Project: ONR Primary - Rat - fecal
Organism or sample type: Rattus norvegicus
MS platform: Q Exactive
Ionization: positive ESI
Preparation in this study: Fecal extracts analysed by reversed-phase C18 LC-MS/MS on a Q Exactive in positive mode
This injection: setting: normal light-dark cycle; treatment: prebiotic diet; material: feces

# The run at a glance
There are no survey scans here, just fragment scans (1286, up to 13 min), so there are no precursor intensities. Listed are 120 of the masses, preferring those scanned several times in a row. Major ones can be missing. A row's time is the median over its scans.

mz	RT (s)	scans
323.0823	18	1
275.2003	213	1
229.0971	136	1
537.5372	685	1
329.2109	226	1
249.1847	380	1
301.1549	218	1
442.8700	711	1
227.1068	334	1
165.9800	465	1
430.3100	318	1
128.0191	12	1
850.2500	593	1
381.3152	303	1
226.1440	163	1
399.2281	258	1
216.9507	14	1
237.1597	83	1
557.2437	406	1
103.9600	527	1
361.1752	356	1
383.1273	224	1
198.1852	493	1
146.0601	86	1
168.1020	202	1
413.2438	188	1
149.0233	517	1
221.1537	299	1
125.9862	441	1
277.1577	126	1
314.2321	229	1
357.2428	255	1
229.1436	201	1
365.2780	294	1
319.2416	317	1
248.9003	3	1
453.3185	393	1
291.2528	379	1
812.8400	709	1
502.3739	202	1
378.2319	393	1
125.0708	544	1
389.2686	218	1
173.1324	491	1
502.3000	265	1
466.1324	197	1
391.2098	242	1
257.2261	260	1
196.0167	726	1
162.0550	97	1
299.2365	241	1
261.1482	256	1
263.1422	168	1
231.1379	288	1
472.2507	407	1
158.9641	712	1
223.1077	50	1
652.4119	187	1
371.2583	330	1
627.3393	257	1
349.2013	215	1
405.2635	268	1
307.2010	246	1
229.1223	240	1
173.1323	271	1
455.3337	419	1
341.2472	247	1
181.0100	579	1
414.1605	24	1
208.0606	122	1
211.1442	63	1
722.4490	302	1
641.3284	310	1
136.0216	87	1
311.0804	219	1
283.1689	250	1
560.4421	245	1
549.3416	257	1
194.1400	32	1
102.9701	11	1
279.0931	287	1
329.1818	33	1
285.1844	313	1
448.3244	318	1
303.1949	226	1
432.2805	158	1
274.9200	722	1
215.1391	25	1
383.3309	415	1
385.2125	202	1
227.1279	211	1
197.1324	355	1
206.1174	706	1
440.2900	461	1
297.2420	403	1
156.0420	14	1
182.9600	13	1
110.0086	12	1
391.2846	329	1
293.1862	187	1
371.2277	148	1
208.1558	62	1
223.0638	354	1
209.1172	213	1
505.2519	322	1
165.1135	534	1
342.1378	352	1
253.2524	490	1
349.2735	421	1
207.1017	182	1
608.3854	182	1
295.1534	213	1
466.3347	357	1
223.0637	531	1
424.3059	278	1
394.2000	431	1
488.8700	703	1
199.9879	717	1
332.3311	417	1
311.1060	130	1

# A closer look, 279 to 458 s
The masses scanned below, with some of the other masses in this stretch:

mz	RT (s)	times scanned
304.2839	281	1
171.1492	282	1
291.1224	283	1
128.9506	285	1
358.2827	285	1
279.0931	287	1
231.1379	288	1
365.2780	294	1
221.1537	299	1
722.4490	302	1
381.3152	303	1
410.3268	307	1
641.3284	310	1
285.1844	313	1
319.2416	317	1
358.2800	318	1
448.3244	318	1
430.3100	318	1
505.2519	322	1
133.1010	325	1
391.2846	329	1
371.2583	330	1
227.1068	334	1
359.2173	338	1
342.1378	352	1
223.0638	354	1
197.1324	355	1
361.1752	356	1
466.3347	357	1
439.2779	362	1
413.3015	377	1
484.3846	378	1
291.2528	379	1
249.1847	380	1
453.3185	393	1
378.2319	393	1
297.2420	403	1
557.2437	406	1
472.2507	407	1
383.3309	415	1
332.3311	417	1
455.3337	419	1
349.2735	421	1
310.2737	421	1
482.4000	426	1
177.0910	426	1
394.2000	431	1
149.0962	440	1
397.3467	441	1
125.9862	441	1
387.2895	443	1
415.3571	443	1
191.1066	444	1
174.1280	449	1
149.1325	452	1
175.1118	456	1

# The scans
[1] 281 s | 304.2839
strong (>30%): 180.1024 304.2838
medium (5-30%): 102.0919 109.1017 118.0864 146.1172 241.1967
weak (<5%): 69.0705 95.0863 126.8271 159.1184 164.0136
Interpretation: Likely formula C17H37NO3 ([M+H]+, ion C17H38NO3+). This scan alone may not settle the call. Confidence 0.78.
Possible structures for C17H37NO3 [M+H]+ (probability):
2-[3-decoxypropyl(2-hydroxyethyl)amino]ethanol, CCCCCCCCCCOCCCN(CCO)CCO 0.29
2-[2-hydroxyethyl-[3-(8-methylnonoxy)propyl]amino]ethanol, CC(C)CCCCCCCOCCCN(CCO)CCO 0.08
not listed 0.63
Fragment ions:
304.2838 C17H38NO3+ (precursor)
146.1172 C7H16NO2+
118.0864 C5H12NO2+
109.1017 C8H13+
102.0919 C5H12NO+
95.0863 C7H11+
69.0705 C5H9+

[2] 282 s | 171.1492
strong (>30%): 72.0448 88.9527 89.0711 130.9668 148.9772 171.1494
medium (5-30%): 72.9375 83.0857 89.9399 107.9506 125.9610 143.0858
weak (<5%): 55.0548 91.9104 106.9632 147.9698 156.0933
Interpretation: Tentatively 3-Cyclohexyl-1,1-dimethylurea, CN(C)C(=O)NC1CCCCC1 (C9H18N2O, [M+H]+).

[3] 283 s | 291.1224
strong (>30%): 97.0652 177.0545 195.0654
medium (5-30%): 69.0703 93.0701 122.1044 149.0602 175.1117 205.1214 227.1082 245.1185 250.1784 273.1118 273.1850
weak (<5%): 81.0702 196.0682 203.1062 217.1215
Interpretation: Likely formula C16H18O5 ([M+H]+, ion C16H19O5+). Confidence 0.80.
Fragment ions:
273.1118 C16H17O4+ (H2O lost)
245.1185 C15H17O3+ (CH2O2 lost)
203.1062 C13H15O2+ (C3H4O3 lost)
195.0654 C10H11O4+ (C6H8O lost)
177.0545 C10H9O3+
175.1117 C12H15O+
149.0602 C9H9O2+
97.0652 C6H9O+
93.0701 C7H9+
81.0702 C6H9+
69.0703 C5H9+

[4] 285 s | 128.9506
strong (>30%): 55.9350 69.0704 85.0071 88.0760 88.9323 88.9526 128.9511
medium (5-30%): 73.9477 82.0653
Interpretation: Reads as iron adduct ion (FeC2H3NO2+). This scan alone may not settle the call. Confidence 0.95.

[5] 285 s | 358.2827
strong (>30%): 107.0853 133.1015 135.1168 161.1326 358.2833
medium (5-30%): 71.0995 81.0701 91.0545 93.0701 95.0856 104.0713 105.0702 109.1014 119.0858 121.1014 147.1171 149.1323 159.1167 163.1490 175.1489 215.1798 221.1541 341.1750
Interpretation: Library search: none. No formula scored well. By mass alone: 163.1490 C12H19+, 161.1326 C12H17+, 149.1323 C11H17+, 147.1171 C11H15+, 135.1168 C10H15+, 133.1015 C10H13+, 121.1014 C9H13+, 119.0858 C9H11+, 109.1014 C8H13+, 107.0853 C8H11+, 105.0702 C8H9+, 104.0713 C4H10NO2+, 95.0856 C7H11+, 93.0701 C7H9+, 91.0545 C7H7+, 81.0701 C6H9+.

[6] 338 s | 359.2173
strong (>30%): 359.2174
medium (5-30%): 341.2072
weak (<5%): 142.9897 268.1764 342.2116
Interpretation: Composition C17H31N2O6+; not identified further. Confidence 0.90.
Possible structures for C17H30N2O6 [M+H]+ (probability):
CCC12CN3CC(CC)(CN(C1)C3C(O)C(O)C(O)C(O)CO)C2=O 0.08
CC1NC(CNC(=O)CC2(CC(=O)O)CCCCC2)C(O)C(O)C1O 0.05
CCCC12CN3CC(C)(CN(C1)C3C(O)C(O)C(O)C(O)CO)C2=O 0.03
not listed 0.84
Fragment ions:
359.2174 C17H31N2O6+ (precursor)
341.2072 C17H29N2O5+ (H2O lost)
268.1764 C11H26NO6+ (C6H5N lost)

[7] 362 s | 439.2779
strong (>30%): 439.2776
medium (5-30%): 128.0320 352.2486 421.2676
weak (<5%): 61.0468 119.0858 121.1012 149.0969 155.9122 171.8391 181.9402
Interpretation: Likely formula C21H40N2O6 ([M+Na]+, ion C21H40N2NaO6+). Confidence 0.93. Class: Carboxylic acids and derivatives.
Possible structures for C21H40N2O6 [M+Na]+ (probability):
CCCCCCCCCCCCCC(O)CC(=O)NCC(=O)NC(CO)C(=O)O (in silico) 0.07
CC(C)CCCCCCCCCCC(O)CC(=O)NCC(=O)NC(CO)C(=O)O (in silico) 0.05
not listed 0.88
Fragment ions:
439.2776 C21H40N2NaO6+ (precursor)
421.2676 C21H38N2NaO5+ (H2O lost)
352.2486 C20H34NO4+
149.0969 C10H13O+
128.0320 C3H7NNaO3+
121.1012 C9H13+
119.0858 C9H11+

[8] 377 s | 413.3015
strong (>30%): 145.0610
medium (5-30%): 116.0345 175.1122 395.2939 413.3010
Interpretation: Tentative composition C22H41N2O5+. This ion alone may not settle the call. Confidence 0.73.
Fragment ions:
413.3010 C22H41N2O5+ (precursor)
175.1122 C12H15O+
145.0610 C5H9N2O3+
116.0345 C4H6NO3+

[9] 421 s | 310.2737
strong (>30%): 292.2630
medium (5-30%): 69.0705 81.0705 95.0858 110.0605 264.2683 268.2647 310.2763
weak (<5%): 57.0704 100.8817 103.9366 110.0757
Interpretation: Composition C19H36NO2+; not identified further. Confidence 1.00.
Fragment ions:
310.2763 C19H36NO2+ (precursor)
292.2630 C19H34NO+ (H2O lost)
268.2647 C17H34NO+ (C2H2O lost)
264.2683 C18H34N+ (CH2O2 lost)
110.0605 C6H8NO+
95.0858 C7H11+
81.0705 C6H9+
69.0705 C5H9+
57.0704 C4H9+

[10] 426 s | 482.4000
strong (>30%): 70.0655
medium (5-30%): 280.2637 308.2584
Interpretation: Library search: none. Tentative formulas, best first: C32H52NO2+, score 0.89. If right, neutral C32H51NO2, [M+H]+. Under C32H52NO2+: assigned ions: 308.2584 C19H34NO2+, 280.2637 C18H34NO+, 70.0655 C4H8N+.

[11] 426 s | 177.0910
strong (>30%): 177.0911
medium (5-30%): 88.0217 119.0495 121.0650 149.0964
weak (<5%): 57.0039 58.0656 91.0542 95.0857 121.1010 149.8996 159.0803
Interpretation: Composition C11H13O2+; not identified further. Confidence 1.00.
Fragment ions:
177.0911 C11H13O2+ (precursor)
159.0803 C11H11O+ (H2O lost)
149.0964 C10H13O+ (CO lost)
121.1010 C9H13+ (C2O2 lost)
121.0650 C8H9O+ (C3H4O lost)
119.0495 C8H7O+ (C3H6O lost)
95.0857 C7H11+ (C4H2O2 lost)
91.0542 C7H7+ (C4H6O2 lost)

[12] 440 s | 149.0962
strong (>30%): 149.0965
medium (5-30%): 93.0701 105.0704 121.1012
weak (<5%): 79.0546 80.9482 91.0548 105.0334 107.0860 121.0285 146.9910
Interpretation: Composition C10H13O+; not identified further. Confidence 1.00.
Fragment ions:
149.0965 C10H13O+ (precursor)
121.1012 C9H13+ (CO lost)
107.0860 C8H11+ (C2H2O lost)
105.0704 C8H9+ (C2H4O lost)
105.0334 C7H5O+ (C3H8 lost)
93.0701 C7H9+ (C3H4O lost)
91.0548 C7H7+ (C3H6O lost)
79.0546 C6H7+ (C4H6O lost)

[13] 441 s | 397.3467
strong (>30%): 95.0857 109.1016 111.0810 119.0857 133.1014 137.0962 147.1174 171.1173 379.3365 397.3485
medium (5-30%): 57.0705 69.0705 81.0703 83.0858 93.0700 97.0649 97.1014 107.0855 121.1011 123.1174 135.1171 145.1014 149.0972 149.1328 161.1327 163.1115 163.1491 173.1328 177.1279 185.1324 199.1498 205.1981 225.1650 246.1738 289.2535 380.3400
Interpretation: Composition C28H45O+; not identified further. Confidence 1.00. Class: Steroids and steroid derivatives.
Fragment ions:
397.3485 C28H45O+ (precursor)
379.3365 C28H43+ (H2O lost)
289.2535 C20H33O+
225.1650 C17H21+
185.1324 C14H17+
177.1279 C12H17O+
173.1328 C13H17+
171.1173 C13H15+
163.1491 C12H19+
163.1115 C11H15O+
161.1327 C12H17+
149.1328 C11H17+
149.0972 C10H13O+
147.1174 C11H15+
145.1014 C11H13+
137.0962 C9H13O+
135.1171 C10H15+
133.1014 C10H13+
123.1174 C9H15+
121.1011 C9H13+
119.0857 C9H11+
111.0810 C7H11O+
109.1016 C8H13+
107.0855 C8H11+
97.1014 C7H13+
97.0649 C6H9O+
95.0857 C7H11+
93.0700 C7H9+
83.0858 C6H11+
81.0703 C6H9+
69.0705 C5H9+
57.0705 C4H9+

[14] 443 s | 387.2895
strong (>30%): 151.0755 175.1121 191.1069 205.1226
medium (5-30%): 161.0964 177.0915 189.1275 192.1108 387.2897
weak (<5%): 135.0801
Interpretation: Tentative composition C25H39O3+. Confidence 0.89.
Fragment ions:
387.2897 C25H39O3+ (precursor)
205.1226 C13H17O2+
191.1069 C12H15O2+
189.1275 C13H17O+
177.0915 C11H13O2+
175.1121 C12H15O+
161.0964 C11H13O+
151.0755 C9H11O2+
135.0801 C9H11O+

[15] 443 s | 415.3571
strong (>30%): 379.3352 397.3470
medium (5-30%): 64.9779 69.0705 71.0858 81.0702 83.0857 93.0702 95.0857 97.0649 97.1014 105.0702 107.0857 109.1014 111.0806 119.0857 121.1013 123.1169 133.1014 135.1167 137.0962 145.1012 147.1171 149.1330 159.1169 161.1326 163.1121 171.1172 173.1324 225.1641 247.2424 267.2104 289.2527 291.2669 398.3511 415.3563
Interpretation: Likely formula C28H46O2 ([M+H]+, ion C28H47O2+). Confidence 0.88. Class: Steroids and steroid derivatives.
Fragment ions:
415.3563 C28H47O2+ (precursor)
397.3470 C28H45O+ (H2O lost)
379.3352 C28H43+ (2 H2O lost)
289.2527 C20H33O+
247.2424 C18H31+
225.1641 C17H21+
173.1324 C13H17+
171.1172 C13H15+
163.1121 C11H15O+
161.1326 C12H17+
159.1169 C12H15+
149.1330 C11H17+
147.1171 C11H15+
145.1012 C11H13+
137.0962 C9H13O+
135.1167 C10H15+
133.1014 C10H13+
123.1169 C9H15+
121.1013 C9H13+
119.0857 C9H11+
111.0806 C7H11O+
109.1014 C8H13+
107.0857 C8H11+
105.0702 C8H9+
97.1014 C7H13+
97.0649 C6H9O+
95.0857 C7H11+
93.0702 C7H9+
83.0857 C6H11+
81.0702 C6H9+
71.0858 C5H11+
69.0705 C5H9+

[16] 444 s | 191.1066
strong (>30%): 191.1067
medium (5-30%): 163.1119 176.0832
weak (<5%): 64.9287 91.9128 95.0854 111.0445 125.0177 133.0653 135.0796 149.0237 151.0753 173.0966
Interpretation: Composition C12H15O2+; not identified further. Confidence 1.00.
Fragment ions:
191.1067 C12H15O2+ (precursor)
176.0832 C11H12O2+•
173.0966 C12H13O+ (H2O lost)
163.1119 C11H15O+ (CO lost)
151.0753 C9H11O2+ (C3H4 lost)
133.0653 C9H9O+ (C3H6O lost)
111.0445 C6H7O2+ (C6H8 lost)
95.0854 C7H11+ (C5H4O2 lost)

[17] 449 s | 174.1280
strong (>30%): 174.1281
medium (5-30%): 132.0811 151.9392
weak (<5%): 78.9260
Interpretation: Likely formula C12H15N ([M+H]+, ion C12H16N+). Confidence 0.92.
Fragment ions:
174.1281 C12H16N+ (precursor)
132.0811 C9H10N+ (C3H6 lost)

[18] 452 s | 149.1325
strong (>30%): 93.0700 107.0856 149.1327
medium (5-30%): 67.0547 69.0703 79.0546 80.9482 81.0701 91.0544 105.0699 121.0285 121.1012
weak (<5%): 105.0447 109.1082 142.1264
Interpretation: Composition C11H17+; not identified further. Confidence 1.00.
Fragment ions:
149.1327 C11H17+ (precursor)
121.1012 C9H13+ (C2H4 lost)
107.0856 C8H11+ (C3H6 lost)
105.0699 C8H9+ (C3H8 lost)
93.0700 C7H9+ (C4H8 lost)
91.0544 C7H7+ (C4H10 lost)
81.0701 C6H9+ (C5H8 lost)
79.0546 C6H7+ (C5H10 lost)
69.0703 C5H9+ (C6H8 lost)
67.0547 C5H7+ (C6H10 lost)

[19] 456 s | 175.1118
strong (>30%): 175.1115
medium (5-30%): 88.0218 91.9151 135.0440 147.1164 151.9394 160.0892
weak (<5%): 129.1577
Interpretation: Composition C12H15O+; not identified further. This ion alone may not settle the call.

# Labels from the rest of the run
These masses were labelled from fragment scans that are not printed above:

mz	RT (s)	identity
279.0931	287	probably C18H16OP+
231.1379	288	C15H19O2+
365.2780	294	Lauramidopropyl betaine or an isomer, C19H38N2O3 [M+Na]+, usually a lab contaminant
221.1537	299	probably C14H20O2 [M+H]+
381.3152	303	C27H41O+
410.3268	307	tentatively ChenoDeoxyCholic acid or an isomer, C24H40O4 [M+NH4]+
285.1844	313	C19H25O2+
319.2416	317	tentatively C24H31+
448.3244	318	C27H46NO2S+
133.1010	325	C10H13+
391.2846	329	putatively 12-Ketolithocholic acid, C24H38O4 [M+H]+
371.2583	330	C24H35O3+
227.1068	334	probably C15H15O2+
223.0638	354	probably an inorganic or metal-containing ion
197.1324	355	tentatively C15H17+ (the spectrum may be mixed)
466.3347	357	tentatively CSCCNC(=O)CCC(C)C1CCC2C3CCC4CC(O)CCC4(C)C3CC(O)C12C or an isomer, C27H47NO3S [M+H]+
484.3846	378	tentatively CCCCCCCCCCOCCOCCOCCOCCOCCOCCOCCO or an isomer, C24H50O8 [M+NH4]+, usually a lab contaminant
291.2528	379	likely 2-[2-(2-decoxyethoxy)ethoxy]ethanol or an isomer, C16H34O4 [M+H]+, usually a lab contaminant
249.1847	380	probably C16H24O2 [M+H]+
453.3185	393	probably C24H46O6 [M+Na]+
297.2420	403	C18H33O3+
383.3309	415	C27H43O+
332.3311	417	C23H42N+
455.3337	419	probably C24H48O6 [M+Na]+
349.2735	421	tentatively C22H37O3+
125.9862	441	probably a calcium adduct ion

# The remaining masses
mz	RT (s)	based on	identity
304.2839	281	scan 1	probably C17H37NO3 [M+H]+
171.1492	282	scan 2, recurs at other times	tentatively 3-Cyclohexyl-1,1-dimethylurea, C9H18N2O [M+H]+ (perhaps background, or a peak's tail)
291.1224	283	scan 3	probably C16H18O5 [M+H]+
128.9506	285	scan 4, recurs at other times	probably an iron adduct ion (perhaps background, or a peak's tail)
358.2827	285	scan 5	unknown
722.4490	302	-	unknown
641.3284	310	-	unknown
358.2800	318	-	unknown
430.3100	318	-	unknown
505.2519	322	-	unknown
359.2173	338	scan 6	C17H31N2O6+
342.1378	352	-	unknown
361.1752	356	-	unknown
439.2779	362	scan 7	probably C21H40N2O6 [M+Na]+
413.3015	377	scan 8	tentatively C22H41N2O5+
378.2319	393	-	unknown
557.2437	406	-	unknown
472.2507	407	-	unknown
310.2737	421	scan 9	C19H36NO2+
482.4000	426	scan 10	unknown
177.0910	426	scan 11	C11H13O2+
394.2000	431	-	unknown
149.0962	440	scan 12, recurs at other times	C10H13O+ (perhaps background, or a peak's tail)
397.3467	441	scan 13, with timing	probably [M+H-H2O]+ of the molecule that gives 415.3571 (C28H46O2)
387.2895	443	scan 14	tentatively C25H39O3+
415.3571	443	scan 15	probably C28H46O2 [M+H]+
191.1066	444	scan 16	C12H15O2+
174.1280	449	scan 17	probably C12H15N [M+H]+
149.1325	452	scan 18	C11H17+
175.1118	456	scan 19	probably C12H15O+

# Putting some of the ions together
- At 443 s, 2 masses probably come from one molecule, C28H46O2: 415.3571 [M+H]+ and 397.3467 [M+H-H2O]+.